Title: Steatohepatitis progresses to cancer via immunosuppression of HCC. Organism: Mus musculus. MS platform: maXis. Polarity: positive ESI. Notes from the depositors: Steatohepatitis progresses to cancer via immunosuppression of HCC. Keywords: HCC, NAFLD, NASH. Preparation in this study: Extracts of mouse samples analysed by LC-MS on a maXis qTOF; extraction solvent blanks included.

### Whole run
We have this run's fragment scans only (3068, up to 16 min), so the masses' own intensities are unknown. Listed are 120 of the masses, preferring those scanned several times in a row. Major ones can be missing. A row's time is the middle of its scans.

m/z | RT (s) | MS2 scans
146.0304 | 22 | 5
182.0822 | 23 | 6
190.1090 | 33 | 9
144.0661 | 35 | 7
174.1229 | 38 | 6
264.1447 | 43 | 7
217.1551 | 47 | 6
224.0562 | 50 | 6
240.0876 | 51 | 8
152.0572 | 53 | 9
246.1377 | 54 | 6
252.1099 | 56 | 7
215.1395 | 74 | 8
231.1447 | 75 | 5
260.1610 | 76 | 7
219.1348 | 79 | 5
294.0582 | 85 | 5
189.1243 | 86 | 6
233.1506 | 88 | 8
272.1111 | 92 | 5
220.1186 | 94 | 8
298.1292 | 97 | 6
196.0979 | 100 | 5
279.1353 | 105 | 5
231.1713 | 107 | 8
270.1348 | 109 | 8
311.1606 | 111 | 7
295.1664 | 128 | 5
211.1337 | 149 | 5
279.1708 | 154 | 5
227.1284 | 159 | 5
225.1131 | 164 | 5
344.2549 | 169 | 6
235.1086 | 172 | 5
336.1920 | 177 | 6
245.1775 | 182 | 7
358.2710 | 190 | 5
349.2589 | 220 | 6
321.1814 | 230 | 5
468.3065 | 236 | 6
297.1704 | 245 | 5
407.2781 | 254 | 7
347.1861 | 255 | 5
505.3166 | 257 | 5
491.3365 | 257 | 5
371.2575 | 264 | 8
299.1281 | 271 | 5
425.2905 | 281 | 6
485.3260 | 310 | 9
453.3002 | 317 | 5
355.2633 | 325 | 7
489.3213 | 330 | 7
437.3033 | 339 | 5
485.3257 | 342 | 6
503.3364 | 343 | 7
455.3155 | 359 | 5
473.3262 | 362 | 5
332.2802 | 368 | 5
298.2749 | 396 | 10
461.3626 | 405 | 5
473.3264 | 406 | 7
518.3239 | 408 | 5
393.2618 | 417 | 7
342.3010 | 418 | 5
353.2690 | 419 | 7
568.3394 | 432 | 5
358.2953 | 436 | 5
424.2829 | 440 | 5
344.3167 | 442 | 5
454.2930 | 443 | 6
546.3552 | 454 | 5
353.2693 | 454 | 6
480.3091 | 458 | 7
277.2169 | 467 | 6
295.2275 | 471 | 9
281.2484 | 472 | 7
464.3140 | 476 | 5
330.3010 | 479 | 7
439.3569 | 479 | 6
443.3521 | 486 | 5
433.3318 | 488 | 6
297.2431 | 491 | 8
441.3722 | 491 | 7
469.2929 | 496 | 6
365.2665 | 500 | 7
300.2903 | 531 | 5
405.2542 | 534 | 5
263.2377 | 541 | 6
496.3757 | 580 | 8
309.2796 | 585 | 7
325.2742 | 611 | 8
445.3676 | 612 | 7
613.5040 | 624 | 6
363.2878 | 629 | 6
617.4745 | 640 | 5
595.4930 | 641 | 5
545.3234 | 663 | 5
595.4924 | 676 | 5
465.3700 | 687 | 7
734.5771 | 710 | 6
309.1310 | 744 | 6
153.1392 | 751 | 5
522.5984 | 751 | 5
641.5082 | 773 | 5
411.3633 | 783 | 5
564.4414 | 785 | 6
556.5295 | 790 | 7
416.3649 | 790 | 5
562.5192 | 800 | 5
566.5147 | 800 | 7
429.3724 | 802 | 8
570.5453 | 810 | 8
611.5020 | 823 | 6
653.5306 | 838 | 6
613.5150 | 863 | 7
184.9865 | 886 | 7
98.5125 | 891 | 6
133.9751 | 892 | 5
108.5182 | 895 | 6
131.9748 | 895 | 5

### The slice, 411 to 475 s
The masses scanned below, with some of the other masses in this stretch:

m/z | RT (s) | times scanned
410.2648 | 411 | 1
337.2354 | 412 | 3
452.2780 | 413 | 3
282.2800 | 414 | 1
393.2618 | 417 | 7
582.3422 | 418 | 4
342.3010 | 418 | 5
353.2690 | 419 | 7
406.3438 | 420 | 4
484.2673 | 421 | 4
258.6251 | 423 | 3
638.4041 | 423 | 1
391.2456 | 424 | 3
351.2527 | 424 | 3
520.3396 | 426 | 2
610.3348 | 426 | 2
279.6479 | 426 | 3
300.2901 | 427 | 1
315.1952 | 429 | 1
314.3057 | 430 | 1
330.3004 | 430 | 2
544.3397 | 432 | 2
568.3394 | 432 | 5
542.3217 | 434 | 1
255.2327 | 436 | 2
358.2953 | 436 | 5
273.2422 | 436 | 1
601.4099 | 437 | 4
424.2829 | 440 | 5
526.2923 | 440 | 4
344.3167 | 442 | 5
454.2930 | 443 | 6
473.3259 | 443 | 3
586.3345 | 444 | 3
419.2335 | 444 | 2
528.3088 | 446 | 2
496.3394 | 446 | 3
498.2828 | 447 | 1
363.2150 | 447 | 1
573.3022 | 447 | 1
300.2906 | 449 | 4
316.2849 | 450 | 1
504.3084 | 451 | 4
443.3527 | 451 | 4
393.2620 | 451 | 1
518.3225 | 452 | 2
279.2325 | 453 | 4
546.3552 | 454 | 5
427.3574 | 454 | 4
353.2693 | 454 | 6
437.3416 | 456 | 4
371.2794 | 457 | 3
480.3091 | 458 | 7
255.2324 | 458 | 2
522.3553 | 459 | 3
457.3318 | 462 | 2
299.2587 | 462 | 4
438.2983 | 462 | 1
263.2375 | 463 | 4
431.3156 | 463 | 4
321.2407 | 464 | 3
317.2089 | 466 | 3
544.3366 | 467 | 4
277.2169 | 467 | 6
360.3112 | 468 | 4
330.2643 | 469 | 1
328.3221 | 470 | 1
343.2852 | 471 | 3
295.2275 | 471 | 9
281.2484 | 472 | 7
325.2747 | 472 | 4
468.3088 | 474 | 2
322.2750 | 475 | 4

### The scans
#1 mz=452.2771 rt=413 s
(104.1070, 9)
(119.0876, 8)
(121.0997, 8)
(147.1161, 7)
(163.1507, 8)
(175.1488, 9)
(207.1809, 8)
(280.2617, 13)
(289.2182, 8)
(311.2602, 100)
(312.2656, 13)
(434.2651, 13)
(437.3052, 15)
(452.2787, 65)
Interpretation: Level 3: LPE 16:1 | C21H42NO7P | [M+H]+.
Assigned peaks:
452.2787 C21H43NO7P+ precursor
434.2651 C21H41NO6P+ loss of H2O
311.2602 C19H35O3+
289.2182 C19H29O2+
280.2617 C18H34NO+
175.1488 C13H19+
147.1161 C11H15+

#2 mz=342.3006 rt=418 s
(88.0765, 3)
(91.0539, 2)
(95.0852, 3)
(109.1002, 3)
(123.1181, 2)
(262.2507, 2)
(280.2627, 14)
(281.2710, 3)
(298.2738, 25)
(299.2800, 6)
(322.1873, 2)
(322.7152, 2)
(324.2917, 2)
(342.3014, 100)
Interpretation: Ion C20H40NO3+, likely [M+H]+ of C20H39NO3; structure open. Confidence 0.80.
Candidates for C20H39NO3 [M+H]+, with the chance of each:
4-(2-aminoethyl)-2-(1-hydroxyethyl)hexadec-9-enoic acid, CCCCCCC=CCCCCC(CCN)CC(C(=O)O)C(C)O: 0.07
CCCCCCC=CCCCC(CCC(C(=O)O)C(C)O)CNC: 0.05
other: 0.88
Assigned peaks:
342.3014 C20H40NO3+ precursor
324.2917 C20H38NO2+ loss of H2O
298.2738 C18H36NO2+ loss of C2H4O
280.2627 C18H34NO+ loss of C2H6O2
123.1181 C9H15+
109.1002 C8H13+
95.0852 C7H11+
91.0539 C7H7+
88.0765 C4H10NO+

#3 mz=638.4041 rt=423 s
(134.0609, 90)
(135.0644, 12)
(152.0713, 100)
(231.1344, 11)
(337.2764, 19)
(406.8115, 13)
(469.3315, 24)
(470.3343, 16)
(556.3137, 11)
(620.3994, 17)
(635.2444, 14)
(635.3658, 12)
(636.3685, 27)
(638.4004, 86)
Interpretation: Formula candidates: C31H61NO10P+ 0.19.

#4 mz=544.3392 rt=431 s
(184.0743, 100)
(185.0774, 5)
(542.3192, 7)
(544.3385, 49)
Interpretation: Level 3: LPC 20:4 | C28H50NO7P | [M+H]+.
Assigned peaks:
544.3385 C28H51NO7P+ precursor
184.0743 C5H15NO4P+

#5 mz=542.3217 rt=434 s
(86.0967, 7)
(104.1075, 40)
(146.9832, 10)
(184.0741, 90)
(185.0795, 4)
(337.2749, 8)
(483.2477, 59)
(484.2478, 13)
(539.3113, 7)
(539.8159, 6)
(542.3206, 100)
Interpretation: Ion formula C26H50NNaO7P+; adduct and structure open. Confidence 0.97. Class: Glycerophospholipids.
Assigned peaks:
542.3206 C26H50NNaO7P+ precursor
484.2478 C22H40NNaO7P+ loss of C4H10
483.2477 C23H41NaO7P+ loss of C3H9N
104.1075 C5H14NO+
86.0967 C5H12N+

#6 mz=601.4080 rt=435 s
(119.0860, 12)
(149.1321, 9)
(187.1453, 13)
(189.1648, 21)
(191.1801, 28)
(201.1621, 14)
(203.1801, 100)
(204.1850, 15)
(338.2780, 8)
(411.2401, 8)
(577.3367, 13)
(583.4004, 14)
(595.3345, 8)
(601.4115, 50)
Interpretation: Ion formula C36H57O7+; adduct and structure open. Confidence 0.98. Class: Prenol lipids.
Assigned peaks:
601.4115 C36H57O7+ precursor
583.4004 C36H55O6+ loss of H2O
411.2401 C22H35O7+
203.1801 C15H23+
191.1801 C14H23+
189.1648 C14H21+
149.1321 C11H17+
119.0860 C9H11+

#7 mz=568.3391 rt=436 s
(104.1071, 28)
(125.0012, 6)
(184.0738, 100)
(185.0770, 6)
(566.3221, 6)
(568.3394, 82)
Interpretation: Level 3: LPC 22:6 | C30H50NO7P | [M+H]+.
Assigned peaks:
568.3394 C30H51NO7P+ precursor
184.0738 C5H15NO4P+
125.0012 C2H6O4P+
104.1071 C5H14NO+

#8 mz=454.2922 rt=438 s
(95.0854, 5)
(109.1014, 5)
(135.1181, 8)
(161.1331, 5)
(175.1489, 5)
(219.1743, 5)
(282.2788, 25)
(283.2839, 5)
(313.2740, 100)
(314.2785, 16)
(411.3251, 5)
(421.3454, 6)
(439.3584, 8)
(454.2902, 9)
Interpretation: [M+H]+ of LPE 16:0, C21H44NO7P (rule-based lipid annotation).
Assigned peaks:
454.2902 C21H45NO7P+ precursor
313.2740 C19H37O3+
282.2788 C18H36NO+
219.1743 C15H23O+
175.1489 C13H19+
161.1331 C12H17+
135.1181 C10H15+
109.1014 C8H13+
95.0854 C7H11+

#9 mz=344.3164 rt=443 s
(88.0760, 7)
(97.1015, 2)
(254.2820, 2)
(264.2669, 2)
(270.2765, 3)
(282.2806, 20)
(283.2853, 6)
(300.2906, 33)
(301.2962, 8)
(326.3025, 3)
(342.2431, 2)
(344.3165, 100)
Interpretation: Ion C20H42NO3+, likely [M+H]+ of C20H41NO3; structure open. Confidence 0.72.
Candidates for C20H41NO3 [M+H]+, with the chance of each:
4-(hydroxymethyl)-2-methyl-6-tetradecyl-1,3-oxazinan-5-ol, CCCCCCCCCCCCCCC1OC(C)NC(CO)C1O: 0.10
other: 0.90
Assigned peaks:
344.3165 C20H42NO3+ precursor
300.2906 C18H38NO2+ loss of C2H4O
282.2806 C18H36NO+ loss of C2H6O2
264.2669 C18H34N+
97.1015 C7H13+
88.0760 C4H10NO+

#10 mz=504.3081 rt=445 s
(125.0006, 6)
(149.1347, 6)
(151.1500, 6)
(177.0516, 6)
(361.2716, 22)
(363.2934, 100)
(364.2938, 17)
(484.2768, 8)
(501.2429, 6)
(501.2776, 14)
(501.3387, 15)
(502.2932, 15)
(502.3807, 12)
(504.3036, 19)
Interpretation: [M+H]+ of LPE 20:3, C25H46NO7P (rule-based lipid annotation).
Assigned peaks:
361.2716 C23H37O3+

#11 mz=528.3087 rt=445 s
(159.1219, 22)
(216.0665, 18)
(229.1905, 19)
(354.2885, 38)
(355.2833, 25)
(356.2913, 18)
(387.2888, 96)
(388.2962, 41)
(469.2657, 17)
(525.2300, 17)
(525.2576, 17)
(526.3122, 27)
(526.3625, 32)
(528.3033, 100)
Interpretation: Precursor loses C2H8NO4P to 387.2888.

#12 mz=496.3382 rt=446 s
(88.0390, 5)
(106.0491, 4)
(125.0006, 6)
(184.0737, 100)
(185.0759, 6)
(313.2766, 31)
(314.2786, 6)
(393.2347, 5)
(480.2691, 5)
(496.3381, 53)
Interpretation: Ion formula C24H51NO7P+; adduct and structure open. Confidence 0.99. Class: Glycerophospholipids.
Assigned peaks:
496.3381 C24H51NO7P+ precursor
184.0737 C5H15NO4P+
125.0006 C2H6O4P+
106.0491 C3H8NO3+
88.0390 C3H6NO2+

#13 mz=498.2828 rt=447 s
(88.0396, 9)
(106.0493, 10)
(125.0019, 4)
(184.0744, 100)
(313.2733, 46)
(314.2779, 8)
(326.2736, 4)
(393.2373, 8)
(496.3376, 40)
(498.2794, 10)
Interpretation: Tentatively the lipid LPS 16:0 (C22H44NO9P, [M+H]+). Confidence 0.68.
Assigned peaks:
498.2794 C22H45NO9P+ precursor
313.2733 C19H37O3+
184.0744 C5H15NO4P+
106.0493 C3H8NO3+
88.0396 C3H6NO2+

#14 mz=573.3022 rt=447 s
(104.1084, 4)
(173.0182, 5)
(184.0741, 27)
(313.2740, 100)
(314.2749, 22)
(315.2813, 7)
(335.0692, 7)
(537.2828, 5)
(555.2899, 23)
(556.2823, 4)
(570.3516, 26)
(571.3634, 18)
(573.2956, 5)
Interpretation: Tentatively the lipid LPI 16:0 (C25H49O12P, [M+H]+). Confidence 0.70.
Assigned peaks:
555.2899 C25H48O11P+ loss of H2O
537.2828 C25H46O10P+ loss of 2 H2O
313.2740 C19H37O3+

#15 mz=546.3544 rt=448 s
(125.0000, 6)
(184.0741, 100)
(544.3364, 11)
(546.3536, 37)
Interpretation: Level 3: LPC 20:3 | C28H52NO7P | [M+H]+.
Assigned peaks:
546.3536 C28H53NO7P+ precursor
184.0741 C5H15NO4P+
125.0000 C2H6O4P+

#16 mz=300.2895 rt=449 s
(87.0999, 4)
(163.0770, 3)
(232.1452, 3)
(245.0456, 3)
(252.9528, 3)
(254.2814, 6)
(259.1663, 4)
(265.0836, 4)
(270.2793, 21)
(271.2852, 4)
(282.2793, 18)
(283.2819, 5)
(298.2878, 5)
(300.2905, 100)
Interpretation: Ion formula C18H38NO2+; adduct and structure open.

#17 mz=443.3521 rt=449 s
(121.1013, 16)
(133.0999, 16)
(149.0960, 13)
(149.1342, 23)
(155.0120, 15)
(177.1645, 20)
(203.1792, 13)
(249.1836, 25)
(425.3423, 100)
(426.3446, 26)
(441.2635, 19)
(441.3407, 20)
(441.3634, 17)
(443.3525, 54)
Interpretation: Ion formula C29H47O3+; adduct and structure open. Confidence 1.00.
Assigned peaks:
443.3525 C29H47O3+ precursor
425.3423 C29H45O2+ loss of H2O
249.1836 C16H25O2+
203.1792 C15H23+
177.1645 C13H21+
149.1342 C11H17+
149.0960 C10H13O+
121.1013 C9H13+

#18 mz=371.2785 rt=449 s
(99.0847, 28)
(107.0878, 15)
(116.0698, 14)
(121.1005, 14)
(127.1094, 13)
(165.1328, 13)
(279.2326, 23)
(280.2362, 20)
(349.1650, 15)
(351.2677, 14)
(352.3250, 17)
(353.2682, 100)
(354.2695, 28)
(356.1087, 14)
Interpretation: Ion formula probably C21H39O5+. This scan alone may not settle the call.

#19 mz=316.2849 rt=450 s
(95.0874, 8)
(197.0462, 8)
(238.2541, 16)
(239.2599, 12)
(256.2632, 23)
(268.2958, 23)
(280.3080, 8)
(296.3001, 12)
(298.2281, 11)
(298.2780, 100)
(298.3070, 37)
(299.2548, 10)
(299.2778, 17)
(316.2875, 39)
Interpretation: Ion C18H38NO3+, likely [M+H]+ of C18H37NO3; structure open.

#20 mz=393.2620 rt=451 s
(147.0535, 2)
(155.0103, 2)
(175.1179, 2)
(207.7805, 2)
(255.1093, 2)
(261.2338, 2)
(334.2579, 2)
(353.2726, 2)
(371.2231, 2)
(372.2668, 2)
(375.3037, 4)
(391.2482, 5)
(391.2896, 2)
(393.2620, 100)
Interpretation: Ion formula probably C21H38NaO5+. Another ion of the same compound would help confirm this.

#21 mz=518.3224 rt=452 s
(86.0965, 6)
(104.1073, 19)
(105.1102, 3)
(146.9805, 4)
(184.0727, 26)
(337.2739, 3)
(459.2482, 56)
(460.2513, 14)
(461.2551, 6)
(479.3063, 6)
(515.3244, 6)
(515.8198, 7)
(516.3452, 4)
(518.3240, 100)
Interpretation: Probably LPC 16:0, C24H50NO7P, as [M+Na]+. Confidence 0.89.
Assigned peaks:
518.3240 C24H50NNaO7P+ precursor
459.2482 C21H41NaO7P+ loss of C3H9N
104.1073 C5H14NO+
86.0965 C5H12N+

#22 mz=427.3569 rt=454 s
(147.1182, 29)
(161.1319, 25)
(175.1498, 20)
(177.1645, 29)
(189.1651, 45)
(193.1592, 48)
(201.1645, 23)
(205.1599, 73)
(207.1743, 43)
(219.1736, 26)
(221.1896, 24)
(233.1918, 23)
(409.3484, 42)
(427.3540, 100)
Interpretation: Ion C29H47O2+, likely [M+H]+ of C29H46O2; structure open. Confidence 0.84. Class: Prenol lipids.
Assigned peaks:
427.3540 C29H47O2+ precursor
409.3484 C29H45O+ loss of H2O
233.1918 C16H25O+
221.1896 C15H25O+
219.1736 C15H23O+
207.1743 C14H23O+
205.1599 C14H21O+
201.1645 C15H21+
193.1592 C13H21O+
189.1651 C14H21+
177.1645 C13H21+
175.1498 C13H19+
161.1319 C12H17+
147.1182 C11H15+

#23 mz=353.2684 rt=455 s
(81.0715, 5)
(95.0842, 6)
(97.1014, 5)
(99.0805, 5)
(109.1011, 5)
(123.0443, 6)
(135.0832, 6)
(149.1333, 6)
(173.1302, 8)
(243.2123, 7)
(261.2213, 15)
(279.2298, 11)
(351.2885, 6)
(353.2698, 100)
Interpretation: Ion formula C21H37O4+; adduct and structure open.

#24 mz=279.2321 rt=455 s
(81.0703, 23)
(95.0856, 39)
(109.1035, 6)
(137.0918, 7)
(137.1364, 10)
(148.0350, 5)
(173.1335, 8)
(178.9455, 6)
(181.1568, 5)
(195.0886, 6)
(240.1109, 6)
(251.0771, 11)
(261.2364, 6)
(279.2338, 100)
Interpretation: Ion formula C18H31O2+; adduct and structure open.

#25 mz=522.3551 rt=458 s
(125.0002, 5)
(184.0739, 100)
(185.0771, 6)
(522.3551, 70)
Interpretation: Ion formula C26H53NO7P+; adduct and structure open. Confidence 1.00. Class: Glycerophospholipids.
Assigned peaks:
522.3551 C26H53NO7P+ precursor
184.0739 C5H15NO4P+
125.0002 C2H6O4P+

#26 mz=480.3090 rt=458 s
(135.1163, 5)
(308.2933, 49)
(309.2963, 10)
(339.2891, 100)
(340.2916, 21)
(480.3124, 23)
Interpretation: Level 3: LPE 18:1 | C23H46NO7P | [M+H]+.
Assigned peaks:
480.3124 C23H47NO7P+ precursor
339.2891 C21H39O3+
308.2933 C20H38NO+
135.1163 C10H15+

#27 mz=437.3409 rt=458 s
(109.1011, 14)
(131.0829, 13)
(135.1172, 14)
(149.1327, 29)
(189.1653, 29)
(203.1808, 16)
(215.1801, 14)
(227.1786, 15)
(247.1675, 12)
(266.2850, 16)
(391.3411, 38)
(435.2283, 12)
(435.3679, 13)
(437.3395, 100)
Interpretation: Ion formula C30H45O2+; adduct and structure open.

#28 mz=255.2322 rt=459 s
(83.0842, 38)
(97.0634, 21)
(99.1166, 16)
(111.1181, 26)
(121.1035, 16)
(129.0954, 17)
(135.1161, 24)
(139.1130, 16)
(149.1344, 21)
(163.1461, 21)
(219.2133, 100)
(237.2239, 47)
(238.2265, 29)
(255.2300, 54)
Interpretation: Ion formula C16H31O2+; adduct and structure open. This scan alone may not settle the call.

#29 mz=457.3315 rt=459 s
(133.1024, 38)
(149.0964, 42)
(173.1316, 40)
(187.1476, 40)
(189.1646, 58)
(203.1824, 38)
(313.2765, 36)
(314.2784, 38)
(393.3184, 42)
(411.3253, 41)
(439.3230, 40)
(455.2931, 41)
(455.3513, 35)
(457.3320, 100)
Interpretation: Ion formula C29H45O4+; adduct and structure open. Confidence 0.97.
Assigned peaks:
457.3320 C29H45O4+ precursor
439.3230 C29H43O3+ loss of H2O
411.3253 C28H43O2+ loss of CH2O2
393.3184 C28H41O+ loss of CH2O2 + H2O
313.2765 C19H37O3+
189.1646 C14H21+
187.1476 C14H19+
173.1316 C13H17+
149.0964 C10H13O+
133.1024 C10H13+

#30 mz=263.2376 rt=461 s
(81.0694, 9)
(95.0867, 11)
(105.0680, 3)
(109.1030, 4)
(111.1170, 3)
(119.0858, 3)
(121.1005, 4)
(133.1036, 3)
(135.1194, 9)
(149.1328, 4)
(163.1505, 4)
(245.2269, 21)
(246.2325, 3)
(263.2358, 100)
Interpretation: Ion formula C18H31O+; adduct and structure open. Confidence 1.00. Class: Fatty Acyls.
Assigned peaks:
263.2358 C18H31O+ precursor
245.2269 C18H29+ loss of H2O
149.1328 C11H17+
121.1005 C9H13+
119.0858 C9H11+
111.1170 C8H15+
95.0867 C7H11+
81.0694 C6H9+

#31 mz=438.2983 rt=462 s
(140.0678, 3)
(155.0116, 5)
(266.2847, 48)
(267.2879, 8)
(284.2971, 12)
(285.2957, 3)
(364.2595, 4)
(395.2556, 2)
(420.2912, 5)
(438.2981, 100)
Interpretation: Tentative: LPE O-16:1 (C21H44NO6P, [M+H]+). Compound class: ether lysophosphatidylethanolamine.
Assigned peaks:
438.2981 C21H45NO6P+ precursor
420.2912 C21H43NO5P+ loss of H2O
364.2595 C18H39NO4P+ loss of C3H6O2
284.2971 C18H38NO+
266.2847 C18H36N+
155.0116 C3H8O5P+

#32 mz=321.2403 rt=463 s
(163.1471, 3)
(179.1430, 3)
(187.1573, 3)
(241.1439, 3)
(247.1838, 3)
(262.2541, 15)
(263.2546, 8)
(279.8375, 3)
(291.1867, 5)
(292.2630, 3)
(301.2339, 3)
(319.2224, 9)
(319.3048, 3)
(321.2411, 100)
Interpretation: Ion formula probably C20H33O3+. This scan alone may not settle the call.

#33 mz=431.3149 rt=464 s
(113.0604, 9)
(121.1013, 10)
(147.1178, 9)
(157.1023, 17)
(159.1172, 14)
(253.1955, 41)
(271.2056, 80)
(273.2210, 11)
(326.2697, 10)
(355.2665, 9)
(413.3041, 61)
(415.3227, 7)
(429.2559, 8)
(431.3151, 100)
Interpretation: Ion C27H43O4+, likely [M+H]+ of C27H42O4; structure open. Confidence 0.91. Class: Steroids and steroid derivatives.
Assigned peaks:
431.3151 C27H43O4+ precursor
413.3041 C27H41O3+ loss of H2O
355.2665 C24H35O2+ loss of C3H8O2
273.2210 C19H29O+
271.2056 C19H27O+
253.1955 C19H25+
159.1172 C12H15+
157.1023 C12H13+
147.1178 C11H15+
121.1013 C9H13+
113.0604 C6H9O2+

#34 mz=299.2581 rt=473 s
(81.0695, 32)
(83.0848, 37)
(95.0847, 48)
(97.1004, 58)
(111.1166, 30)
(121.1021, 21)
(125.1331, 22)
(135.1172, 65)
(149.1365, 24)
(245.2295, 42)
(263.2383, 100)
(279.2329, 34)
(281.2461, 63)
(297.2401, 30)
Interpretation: Ion formula C18H35O3+; adduct and structure open. Confidence 1.00.
Assigned peaks:
281.2461 C18H33O2+ loss of H2O
263.2383 C18H31O+ loss of 2 H2O
135.1172 C10H15+
125.1331 C9H17+
121.1021 C9H13+
111.1166 C8H15+
97.1004 C7H13+
95.0847 C7H11+
83.0848 C6H11+
81.0695 C6H9+

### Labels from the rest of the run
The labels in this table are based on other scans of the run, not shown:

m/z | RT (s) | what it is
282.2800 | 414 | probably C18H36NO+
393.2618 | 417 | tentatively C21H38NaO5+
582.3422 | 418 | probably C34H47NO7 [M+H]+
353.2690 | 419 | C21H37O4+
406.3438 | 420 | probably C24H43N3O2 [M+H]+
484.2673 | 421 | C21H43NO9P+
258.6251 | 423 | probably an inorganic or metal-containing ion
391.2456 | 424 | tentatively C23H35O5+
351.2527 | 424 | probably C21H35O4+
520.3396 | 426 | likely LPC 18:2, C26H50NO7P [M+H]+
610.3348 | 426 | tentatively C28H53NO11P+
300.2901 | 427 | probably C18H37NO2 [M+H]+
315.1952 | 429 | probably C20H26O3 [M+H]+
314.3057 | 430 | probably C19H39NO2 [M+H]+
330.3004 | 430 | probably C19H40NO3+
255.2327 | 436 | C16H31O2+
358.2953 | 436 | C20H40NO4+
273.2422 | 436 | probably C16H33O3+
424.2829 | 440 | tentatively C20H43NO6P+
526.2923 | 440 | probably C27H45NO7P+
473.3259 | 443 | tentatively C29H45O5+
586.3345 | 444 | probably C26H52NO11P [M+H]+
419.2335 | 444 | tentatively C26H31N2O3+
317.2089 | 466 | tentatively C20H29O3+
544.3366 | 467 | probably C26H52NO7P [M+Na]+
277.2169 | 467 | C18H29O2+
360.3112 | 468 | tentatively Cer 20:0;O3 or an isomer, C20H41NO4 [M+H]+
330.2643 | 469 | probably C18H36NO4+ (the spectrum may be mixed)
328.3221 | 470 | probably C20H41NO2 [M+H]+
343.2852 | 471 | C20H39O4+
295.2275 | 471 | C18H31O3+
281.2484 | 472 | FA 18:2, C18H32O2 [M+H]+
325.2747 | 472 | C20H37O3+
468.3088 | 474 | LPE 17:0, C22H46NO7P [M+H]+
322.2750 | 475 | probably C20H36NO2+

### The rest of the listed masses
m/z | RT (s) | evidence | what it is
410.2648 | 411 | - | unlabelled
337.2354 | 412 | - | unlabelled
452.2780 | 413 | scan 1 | LPE 16:1, C21H42NO7P [M+H]+
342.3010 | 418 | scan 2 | probably C20H39NO3 [M+H]+
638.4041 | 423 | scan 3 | unlabelled
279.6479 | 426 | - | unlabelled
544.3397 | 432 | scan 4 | LPC 20:4, C28H50NO7P [M+H]+
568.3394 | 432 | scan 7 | LPC 22:6, C30H50NO7P [M+H]+
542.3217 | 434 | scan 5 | C26H50NNaO7P+
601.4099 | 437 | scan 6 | C36H57O7+
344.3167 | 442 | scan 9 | probably C20H41NO3 [M+H]+
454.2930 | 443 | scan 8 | LPE 16:0, C21H44NO7P [M+H]+
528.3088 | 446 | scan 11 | unlabelled
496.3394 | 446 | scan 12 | C24H51NO7P+
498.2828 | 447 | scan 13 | tentatively LPS 16:0, C22H44NO9P [M+H]+
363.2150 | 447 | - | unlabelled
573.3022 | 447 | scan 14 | tentatively LPI 16:0, C25H49O12P [M+H]+
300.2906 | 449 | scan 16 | probably C18H38NO2+
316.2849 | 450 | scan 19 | probably C18H37NO3 [M+H]+
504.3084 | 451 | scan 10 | LPE 20:3, C25H46NO7P [M+H]+
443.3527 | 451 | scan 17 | C29H47O3+
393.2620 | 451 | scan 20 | tentatively C21H38NaO5+
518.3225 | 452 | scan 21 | likely LPC 16:0, C24H50NO7P [M+Na]+
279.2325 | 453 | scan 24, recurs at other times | probably C18H31O2+ (perhaps background, or a peak's tail)
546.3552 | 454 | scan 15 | LPC 20:3, C28H52NO7P [M+H]+
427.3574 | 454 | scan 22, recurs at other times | probably C29H46O2 [M+H]+ (perhaps background, or a peak's tail)
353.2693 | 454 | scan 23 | probably C21H37O4+
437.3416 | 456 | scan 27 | probably C30H45O2+
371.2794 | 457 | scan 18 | tentatively C21H39O5+
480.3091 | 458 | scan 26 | LPE 18:1, C23H46NO7P [M+H]+
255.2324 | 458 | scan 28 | probably C16H31O2+
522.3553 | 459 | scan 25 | C26H53NO7P+
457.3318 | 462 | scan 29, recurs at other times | C29H45O4+ (perhaps background, or a peak's tail)
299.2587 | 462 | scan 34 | C18H35O3+
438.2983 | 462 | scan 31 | tentatively LPE O-16:1 or an isomer, C21H44NO6P [M+H]+
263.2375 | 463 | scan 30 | C18H31O+
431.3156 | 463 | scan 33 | probably C27H42O4 [M+H]+
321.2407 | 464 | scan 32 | tentatively C20H33O3+